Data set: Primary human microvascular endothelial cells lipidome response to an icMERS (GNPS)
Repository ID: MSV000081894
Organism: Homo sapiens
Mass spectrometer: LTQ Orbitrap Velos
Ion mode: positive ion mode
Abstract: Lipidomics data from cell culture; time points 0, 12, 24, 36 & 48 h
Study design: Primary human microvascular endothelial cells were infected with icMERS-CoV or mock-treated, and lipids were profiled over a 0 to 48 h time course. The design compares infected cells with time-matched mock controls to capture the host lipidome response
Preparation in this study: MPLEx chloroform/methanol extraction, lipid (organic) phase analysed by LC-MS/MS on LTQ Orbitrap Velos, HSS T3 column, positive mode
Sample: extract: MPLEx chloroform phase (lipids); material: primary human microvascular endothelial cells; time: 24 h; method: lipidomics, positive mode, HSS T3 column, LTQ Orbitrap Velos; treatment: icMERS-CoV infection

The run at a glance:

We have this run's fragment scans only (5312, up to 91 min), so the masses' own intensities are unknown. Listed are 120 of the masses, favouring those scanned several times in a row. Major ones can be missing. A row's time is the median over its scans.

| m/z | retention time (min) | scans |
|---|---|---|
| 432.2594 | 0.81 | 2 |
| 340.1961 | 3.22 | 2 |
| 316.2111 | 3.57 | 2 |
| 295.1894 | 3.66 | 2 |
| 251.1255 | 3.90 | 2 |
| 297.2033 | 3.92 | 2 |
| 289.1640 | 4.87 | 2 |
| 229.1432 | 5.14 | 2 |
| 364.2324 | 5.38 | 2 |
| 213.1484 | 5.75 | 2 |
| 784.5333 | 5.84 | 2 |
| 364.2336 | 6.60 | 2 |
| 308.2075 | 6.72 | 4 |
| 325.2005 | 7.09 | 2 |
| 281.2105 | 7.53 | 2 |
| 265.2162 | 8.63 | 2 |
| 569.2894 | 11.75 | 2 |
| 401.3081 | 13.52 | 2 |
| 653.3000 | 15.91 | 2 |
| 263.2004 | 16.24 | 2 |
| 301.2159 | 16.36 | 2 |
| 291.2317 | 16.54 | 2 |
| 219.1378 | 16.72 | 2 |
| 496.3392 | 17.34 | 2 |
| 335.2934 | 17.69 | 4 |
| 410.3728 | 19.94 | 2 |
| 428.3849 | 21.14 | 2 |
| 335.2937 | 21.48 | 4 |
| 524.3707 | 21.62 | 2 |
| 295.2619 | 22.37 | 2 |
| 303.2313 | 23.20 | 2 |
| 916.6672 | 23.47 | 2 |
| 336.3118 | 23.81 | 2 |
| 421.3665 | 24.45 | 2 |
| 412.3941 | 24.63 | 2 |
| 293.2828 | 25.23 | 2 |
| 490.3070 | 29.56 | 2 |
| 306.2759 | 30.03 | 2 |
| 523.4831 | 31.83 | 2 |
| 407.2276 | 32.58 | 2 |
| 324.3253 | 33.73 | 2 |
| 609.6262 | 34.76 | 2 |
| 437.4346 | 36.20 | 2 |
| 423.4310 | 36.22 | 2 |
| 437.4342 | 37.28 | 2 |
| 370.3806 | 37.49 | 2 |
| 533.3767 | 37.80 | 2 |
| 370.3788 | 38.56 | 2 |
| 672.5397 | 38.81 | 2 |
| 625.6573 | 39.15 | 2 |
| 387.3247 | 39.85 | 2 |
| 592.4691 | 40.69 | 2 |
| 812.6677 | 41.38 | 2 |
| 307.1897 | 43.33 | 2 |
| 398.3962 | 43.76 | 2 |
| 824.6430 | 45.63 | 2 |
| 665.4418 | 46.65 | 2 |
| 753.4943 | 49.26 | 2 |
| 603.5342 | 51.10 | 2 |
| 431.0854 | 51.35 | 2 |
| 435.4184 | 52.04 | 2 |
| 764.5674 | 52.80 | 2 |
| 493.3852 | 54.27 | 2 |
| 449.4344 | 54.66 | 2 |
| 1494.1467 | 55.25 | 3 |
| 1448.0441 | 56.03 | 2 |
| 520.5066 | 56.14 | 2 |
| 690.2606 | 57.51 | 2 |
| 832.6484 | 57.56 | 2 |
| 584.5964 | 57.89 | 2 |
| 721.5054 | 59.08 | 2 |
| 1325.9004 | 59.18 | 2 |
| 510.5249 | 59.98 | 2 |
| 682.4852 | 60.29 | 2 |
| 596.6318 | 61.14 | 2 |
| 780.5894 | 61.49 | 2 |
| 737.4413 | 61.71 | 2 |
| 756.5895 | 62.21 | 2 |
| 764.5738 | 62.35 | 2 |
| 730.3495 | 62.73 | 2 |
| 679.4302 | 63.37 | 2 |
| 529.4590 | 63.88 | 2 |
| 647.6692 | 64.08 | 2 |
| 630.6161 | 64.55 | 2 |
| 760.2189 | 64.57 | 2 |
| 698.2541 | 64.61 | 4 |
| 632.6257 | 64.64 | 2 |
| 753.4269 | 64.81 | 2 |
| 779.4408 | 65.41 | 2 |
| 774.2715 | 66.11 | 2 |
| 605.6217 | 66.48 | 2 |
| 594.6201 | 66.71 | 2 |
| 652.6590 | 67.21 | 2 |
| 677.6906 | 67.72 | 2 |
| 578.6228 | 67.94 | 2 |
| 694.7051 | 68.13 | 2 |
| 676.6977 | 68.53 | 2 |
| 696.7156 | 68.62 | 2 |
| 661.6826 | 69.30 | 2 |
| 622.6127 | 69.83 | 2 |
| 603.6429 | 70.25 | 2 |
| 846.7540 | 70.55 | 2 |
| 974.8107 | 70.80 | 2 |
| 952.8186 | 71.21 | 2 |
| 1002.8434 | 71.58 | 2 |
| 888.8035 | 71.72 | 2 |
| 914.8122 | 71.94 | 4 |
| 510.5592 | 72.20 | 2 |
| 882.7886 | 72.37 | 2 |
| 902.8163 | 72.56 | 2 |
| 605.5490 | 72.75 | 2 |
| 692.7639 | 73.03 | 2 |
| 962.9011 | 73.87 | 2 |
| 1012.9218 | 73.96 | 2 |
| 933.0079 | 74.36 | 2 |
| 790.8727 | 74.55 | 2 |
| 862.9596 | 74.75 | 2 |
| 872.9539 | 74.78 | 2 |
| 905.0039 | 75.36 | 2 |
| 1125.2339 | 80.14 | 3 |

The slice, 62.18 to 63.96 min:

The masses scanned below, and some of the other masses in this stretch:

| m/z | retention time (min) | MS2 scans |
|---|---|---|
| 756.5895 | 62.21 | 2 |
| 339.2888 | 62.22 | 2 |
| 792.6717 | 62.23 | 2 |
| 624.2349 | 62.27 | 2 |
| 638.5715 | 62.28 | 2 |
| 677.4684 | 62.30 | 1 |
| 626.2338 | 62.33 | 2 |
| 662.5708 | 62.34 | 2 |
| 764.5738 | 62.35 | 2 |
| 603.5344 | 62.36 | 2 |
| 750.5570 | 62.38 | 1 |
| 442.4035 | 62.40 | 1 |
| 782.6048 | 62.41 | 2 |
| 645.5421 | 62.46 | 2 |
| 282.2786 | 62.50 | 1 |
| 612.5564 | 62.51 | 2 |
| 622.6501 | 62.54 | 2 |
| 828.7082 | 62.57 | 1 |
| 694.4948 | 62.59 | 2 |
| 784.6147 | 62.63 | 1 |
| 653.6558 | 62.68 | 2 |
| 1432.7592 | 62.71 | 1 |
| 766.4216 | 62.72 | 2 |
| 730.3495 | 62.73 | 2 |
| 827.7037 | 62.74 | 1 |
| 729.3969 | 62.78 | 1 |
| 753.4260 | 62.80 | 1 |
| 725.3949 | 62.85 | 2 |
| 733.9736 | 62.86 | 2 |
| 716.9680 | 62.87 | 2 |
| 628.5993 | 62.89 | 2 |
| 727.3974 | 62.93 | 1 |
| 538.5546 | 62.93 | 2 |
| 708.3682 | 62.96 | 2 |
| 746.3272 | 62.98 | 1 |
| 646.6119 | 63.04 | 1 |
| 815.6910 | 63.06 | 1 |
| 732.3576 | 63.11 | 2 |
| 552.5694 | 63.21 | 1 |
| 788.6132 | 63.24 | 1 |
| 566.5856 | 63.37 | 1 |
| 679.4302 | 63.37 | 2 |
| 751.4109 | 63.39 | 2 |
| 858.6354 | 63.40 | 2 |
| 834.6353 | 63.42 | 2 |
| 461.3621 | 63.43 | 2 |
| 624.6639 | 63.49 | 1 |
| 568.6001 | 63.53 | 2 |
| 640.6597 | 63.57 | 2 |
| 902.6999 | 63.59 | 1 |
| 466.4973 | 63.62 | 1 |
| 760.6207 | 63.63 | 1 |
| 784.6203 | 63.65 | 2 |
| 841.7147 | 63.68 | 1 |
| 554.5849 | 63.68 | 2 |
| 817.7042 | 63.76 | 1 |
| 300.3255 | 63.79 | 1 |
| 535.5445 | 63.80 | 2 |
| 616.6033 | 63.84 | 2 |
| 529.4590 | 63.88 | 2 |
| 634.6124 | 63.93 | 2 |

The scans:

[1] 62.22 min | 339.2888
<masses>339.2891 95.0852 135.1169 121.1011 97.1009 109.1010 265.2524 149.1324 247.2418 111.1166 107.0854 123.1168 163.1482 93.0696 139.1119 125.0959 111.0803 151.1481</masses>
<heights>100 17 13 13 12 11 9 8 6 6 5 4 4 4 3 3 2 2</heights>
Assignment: Ion C21H39O3+, likely [M+H-H2O]+ of C21H40O4; structure open.
Assigned peaks:
93.0696 = C7H9+
95.0852 = C7H11+
97.1009 = C7H13+
107.0854 = C8H11+
109.1010 = C8H13+
111.0803 = C7H11O+
111.1166 = C8H15+
121.1011 = C9H13+
123.1168 = C9H15+
125.0959 = C8H13O+
135.1169 = C10H15+
139.1119 = C9H15O+
149.1324 = C11H17+
151.1481 = C11H19+
163.1482 = C12H19+
247.2418 = C18H31+ (C3H8O3 lost)
265.2524 = C18H33O+ (C3H6O2 lost)
339.2891 = C21H39O3+ (precursor)

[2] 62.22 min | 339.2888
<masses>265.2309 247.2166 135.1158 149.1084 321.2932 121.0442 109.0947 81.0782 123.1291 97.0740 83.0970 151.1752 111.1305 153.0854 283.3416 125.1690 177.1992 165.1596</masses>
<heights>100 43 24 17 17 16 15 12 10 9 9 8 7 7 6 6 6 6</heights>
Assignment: The ion is C21H39O3+. A better scan would help confirm this. Much of the strong signal is not assigned to this ion.

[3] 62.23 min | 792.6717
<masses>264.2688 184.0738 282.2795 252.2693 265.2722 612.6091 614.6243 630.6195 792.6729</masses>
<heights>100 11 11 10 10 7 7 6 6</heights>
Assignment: Probably HexCer 42:2;O2, C48H91NO8, as [M+H-H2O]+.
Assigned peaks:
252.2693 = C17H34N+
264.2688 = C18H34N+
282.2795 = C18H36NO+
612.6091 = C42H78NO+
614.6243 = C42H80NO+
630.6195 = C42H80NO2+
792.6729 = C48H90NO7+ (precursor)

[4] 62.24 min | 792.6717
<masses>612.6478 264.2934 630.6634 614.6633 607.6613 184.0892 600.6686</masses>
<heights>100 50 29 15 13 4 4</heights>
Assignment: The ion is C48H90NO7+. A better scan would help confirm this.

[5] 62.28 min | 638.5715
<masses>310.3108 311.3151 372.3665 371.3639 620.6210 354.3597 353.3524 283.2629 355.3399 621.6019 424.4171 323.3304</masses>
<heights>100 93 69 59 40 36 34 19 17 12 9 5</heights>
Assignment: Ion formula probably C39H76NO5+.

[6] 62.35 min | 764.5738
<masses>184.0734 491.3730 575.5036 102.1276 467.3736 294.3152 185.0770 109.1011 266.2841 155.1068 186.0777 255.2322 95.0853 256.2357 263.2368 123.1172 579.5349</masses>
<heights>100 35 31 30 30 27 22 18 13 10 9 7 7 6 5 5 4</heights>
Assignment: Low-mass fragments fit 155.1068 C9H15O2+, 109.1011 C8H13+, 102.1276 C6H16N+, 95.0853 C7H11+.

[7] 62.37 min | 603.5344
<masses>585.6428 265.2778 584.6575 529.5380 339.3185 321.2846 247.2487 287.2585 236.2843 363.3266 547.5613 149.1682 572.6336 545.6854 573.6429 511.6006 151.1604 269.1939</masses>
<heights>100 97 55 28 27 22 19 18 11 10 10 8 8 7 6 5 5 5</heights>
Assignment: The ion is C39H71O4+. A better scan would help confirm this. Much of the strong signal is not assigned to this ion.

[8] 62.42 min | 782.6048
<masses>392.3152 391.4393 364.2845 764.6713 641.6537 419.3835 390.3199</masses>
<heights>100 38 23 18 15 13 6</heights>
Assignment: Ion formula probably C45H85NO7P+.
Assigned peaks:
364.2845 = C22H38NO3+
392.3152 = C24H42NO3+

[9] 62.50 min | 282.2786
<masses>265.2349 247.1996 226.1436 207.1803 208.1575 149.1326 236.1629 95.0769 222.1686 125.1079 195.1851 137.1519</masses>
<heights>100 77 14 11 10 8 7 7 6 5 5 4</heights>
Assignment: Ion formula probably C18H36NO+.

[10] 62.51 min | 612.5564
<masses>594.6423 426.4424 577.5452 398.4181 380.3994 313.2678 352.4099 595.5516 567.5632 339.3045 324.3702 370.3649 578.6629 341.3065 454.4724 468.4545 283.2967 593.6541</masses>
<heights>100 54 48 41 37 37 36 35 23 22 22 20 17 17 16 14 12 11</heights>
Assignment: Ion formula probably C37H74NO5+.

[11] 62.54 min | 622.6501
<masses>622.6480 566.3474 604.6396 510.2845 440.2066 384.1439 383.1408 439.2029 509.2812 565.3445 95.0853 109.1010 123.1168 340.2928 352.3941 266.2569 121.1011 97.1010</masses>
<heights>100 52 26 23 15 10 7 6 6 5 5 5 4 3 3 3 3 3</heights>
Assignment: Ion formula probably C41H84NO2+. A better scan would help confirm this.

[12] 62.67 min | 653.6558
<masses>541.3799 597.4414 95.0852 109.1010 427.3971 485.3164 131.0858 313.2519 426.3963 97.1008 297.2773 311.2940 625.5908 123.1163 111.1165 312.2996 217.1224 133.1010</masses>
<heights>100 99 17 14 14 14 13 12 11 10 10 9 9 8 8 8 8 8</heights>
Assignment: Low-mass fragments fit 133.1010 C10H13+, 131.0858 C10H11+, 123.1163 C9H15+, 111.1165 C8H15+, 109.1010 C8H13+, 97.1008 C7H13+, 95.0852 C7H11+.

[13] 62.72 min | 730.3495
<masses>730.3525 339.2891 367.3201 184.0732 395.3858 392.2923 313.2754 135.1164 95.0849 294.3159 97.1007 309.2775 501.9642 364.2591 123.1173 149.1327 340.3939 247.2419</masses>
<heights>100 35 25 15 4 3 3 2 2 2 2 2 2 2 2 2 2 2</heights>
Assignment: Low-mass fragments fit 149.1327 C11H17+, 135.1164 C10H15+, 123.1173 C9H15+, 97.1007 C7H13+, 95.0849 C7H11+.

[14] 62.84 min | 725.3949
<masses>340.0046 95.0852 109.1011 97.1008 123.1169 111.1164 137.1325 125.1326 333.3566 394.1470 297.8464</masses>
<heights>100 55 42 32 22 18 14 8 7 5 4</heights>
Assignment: Low-mass fragments fit 137.1325 C10H17+, 125.1326 C9H17+, 123.1169 C9H15+, 111.1164 C8H15+, 109.1011 C8H13+, 97.1008 C7H13+, 95.0852 C7H11+.

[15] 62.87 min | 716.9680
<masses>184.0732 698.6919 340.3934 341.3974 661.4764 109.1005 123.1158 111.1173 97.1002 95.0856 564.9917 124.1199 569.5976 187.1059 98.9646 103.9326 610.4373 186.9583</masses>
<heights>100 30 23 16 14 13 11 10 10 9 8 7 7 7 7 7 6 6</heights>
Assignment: Low-mass fragments fit 111.1173 C8H15+, 109.1005 C8H13+, 95.0856 C7H11+.

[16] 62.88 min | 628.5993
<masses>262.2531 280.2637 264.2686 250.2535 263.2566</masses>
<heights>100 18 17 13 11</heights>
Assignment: A weak lead: Cer 42:3;O2, C42H79NO3, [M+H-H2O]+.
Assigned peaks:
250.2535 = C17H32N+
262.2531 = C18H32N+
264.2686 = C18H34N+
280.2637 = C18H34NO+

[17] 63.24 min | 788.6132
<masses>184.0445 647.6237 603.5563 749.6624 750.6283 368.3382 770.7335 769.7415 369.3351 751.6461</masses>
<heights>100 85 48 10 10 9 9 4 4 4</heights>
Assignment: Ion formula probably C44H87NO8P+.

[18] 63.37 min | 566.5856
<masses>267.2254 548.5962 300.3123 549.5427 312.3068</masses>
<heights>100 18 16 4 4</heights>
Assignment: Ion formula probably C37H76NO2+. A better scan would help confirm this. Much of the strong signal is not assigned to this ion.

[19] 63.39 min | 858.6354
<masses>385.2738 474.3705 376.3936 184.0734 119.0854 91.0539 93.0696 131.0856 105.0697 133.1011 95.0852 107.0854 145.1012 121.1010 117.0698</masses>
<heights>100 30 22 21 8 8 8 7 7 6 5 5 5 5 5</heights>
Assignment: The ion is C51H89NO7P+. Class: Glycerophospholipids.
Assigned peaks:
91.0539 = C7H7+
93.0696 = C7H9+
95.0852 = C7H11+
105.0697 = C8H9+
107.0854 = C8H11+
117.0698 = C9H9+
119.0854 = C9H11+
121.1010 = C9H13+
131.0856 = C10H11+
133.1011 = C10H13+
145.1012 = C11H13+
184.0734 = C5H15NO4P+
376.3936 = C26H50N+
385.2738 = C25H37O3+

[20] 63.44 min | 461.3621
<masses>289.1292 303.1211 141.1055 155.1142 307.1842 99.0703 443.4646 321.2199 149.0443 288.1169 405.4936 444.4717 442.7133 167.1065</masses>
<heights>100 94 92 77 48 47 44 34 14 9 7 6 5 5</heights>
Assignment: The ion is C29H49O4+. A better scan would help confirm this. Much of the strong signal is not assigned to this ion.

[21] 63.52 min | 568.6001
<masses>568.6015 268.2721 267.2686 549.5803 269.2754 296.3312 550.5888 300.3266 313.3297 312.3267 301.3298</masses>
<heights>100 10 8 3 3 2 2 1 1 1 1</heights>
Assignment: Ion formula probably C37H78NO2+. A better scan would help confirm this.

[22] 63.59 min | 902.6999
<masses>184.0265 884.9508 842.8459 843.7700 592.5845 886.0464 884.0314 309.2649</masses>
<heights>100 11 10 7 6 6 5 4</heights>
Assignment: Ion formula probably C54H97NO7P+. A better scan would help confirm this. Much of the strong signal is not assigned to this ion.

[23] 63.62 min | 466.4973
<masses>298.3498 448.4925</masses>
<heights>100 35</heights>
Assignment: Ion formula probably C31H64NO+. A better scan would help confirm this.

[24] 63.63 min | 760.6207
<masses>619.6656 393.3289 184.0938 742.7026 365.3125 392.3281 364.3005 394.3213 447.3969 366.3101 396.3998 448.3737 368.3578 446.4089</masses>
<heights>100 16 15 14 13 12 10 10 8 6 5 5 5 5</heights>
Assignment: Ion formula probably C43H87NO7P+.

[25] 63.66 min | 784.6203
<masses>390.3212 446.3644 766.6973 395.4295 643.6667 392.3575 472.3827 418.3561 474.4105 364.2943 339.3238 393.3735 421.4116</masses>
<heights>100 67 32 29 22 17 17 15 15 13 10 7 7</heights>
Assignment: Ion formula probably C45H87NO7P+.

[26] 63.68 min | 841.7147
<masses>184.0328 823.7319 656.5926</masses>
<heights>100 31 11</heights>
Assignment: Ion formula probably C49H98N2O6P+. A better scan would help confirm this.

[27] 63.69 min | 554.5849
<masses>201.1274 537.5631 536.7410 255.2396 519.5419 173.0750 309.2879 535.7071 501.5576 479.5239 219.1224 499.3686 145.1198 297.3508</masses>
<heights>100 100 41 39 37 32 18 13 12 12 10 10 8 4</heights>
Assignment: Ion formula probably C36H76NO2+.

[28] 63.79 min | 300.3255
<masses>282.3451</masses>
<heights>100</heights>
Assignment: The ion is C19H42NO+. A better scan would help confirm this. Much of the strong signal is not assigned to this ion.

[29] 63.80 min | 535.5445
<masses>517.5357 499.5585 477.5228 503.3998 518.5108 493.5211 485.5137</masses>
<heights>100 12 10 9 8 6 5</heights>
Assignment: Ion C36H71O2+, likely [M+H]+ of C36H70O2; structure open.
Assigned peaks:
517.5357 = C36H69O+ (H2O lost)

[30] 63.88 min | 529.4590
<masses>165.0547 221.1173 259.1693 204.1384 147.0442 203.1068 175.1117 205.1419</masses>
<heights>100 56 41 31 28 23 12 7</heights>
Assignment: Tentatively CCCCCCCCCCCCCCCCCCOC(=O)C=Cc1cc(C(C)(C)C)c(O)c(C(C)(C)C)c1 or a related isomer (C35H60O3, [M+H]+).
Assigned peaks:
147.0442 = C9H7O2+
165.0547 = C9H9O3+
175.1117 = C12H15O+
203.1068 = C13H15O2+
221.1173 = C13H17O3+
259.1693 = C17H23O2+

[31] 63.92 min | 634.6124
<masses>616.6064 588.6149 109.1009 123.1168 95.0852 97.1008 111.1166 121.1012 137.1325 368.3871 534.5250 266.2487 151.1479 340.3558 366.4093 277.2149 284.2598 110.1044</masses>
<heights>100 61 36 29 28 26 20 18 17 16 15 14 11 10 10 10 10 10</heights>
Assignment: Low-mass fragments fit 151.1479 C11H19+, 137.1325 C10H17+, 123.1168 C9H15+, 121.1012 C9H13+, 111.1166 C8H15+, 109.1009 C8H13+, 97.1008 C7H13+, 95.0852 C7H11+.

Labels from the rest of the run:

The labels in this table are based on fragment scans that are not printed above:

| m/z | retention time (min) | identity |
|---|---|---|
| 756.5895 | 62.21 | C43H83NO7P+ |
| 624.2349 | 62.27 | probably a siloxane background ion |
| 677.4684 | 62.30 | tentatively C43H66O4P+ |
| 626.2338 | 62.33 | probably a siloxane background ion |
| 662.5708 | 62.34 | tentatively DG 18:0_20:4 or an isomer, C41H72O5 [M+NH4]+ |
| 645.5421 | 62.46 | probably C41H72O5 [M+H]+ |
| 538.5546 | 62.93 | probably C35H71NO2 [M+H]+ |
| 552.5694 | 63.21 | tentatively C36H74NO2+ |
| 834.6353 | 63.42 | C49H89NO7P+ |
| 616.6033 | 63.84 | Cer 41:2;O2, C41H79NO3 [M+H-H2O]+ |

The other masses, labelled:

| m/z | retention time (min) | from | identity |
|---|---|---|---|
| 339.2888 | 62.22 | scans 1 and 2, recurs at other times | probably C21H40O4 [M+H-H2O]+ (perhaps background, or a peak's tail) |
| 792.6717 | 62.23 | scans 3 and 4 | likely HexCer 42:2;O2, C48H91NO8 [M+H-H2O]+ |
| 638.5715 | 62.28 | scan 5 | tentatively C39H76NO5+ |
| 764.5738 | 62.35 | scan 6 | unknown |
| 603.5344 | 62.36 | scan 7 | probably C39H71O4+ (the spectrum may be mixed) |
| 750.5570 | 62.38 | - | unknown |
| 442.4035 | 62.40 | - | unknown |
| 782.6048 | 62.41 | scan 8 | tentatively C45H85NO7P+ |
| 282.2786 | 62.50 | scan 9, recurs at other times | tentatively C18H36NO+ (perhaps background, or a peak's tail) |
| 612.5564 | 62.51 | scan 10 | tentatively C37H74NO5+ |
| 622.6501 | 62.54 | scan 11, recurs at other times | tentatively C41H84NO2+ (perhaps background, or a peak's tail) |
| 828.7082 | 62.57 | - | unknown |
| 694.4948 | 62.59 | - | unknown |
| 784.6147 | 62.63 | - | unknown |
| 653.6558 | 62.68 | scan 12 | unknown |
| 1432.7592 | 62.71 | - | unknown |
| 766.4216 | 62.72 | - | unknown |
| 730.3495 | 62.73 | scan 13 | unknown |
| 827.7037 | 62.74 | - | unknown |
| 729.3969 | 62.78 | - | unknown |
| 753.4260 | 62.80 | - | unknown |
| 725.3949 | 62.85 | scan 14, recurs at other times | unknown (perhaps background, or a peak's tail) |
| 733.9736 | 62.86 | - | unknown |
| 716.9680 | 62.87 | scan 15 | unknown |
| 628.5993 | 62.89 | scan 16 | tentatively Cer 42:3;O2, C42H79NO3 [M+H-H2O]+ |
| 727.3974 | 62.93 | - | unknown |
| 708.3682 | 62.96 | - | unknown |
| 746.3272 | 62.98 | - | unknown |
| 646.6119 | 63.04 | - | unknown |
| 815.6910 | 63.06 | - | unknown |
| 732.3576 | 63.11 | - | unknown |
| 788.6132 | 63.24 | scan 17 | tentatively C44H87NO8P+ |
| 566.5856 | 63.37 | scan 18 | tentatively C37H76NO2+ (the spectrum may be mixed) |
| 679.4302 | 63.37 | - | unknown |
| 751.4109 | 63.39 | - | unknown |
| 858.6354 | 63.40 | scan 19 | C51H89NO7P+ |
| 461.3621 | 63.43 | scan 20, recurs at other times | probably C29H49O4+ (the spectrum may be mixed) (perhaps background, or a peak's tail) |
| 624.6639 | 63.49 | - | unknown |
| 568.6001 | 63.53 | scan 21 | tentatively C37H78NO2+ |
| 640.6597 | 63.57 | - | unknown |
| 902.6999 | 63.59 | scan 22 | tentatively C54H97NO7P+ (the spectrum may be mixed) |
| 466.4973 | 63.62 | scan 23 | tentatively C31H64NO+ |
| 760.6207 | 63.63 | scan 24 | tentatively C43H87NO7P+ |
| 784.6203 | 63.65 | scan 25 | tentatively C45H87NO7P+ |
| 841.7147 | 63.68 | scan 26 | tentatively C49H98N2O6P+ |
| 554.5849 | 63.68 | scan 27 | tentatively C36H76NO2+ |
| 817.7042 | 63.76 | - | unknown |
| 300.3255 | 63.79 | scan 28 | probably C19H42NO+ (the spectrum may be mixed) |
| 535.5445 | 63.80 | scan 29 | probably C36H70O2 [M+H]+ |
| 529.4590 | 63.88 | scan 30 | tentatively CCCCCCCCCCCCCCCCCCOC(=O)C=Cc1cc(C(C)(C)C)c(O)c(C(C)(C)C)c1 or an isomer, C35H60O3 [M+H]+, usually a lab contaminant |
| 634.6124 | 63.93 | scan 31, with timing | probably [M+H]+ of the molecule that gives 616.6033 (Cer 41:2;O2) |

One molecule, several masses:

- At 63.84 min, 2 masses probably come from one molecule, Cer 41:2;O2 (C41H79NO3): 616.6033 [M+H-H2O]+ and 634.6124 [M+H]+.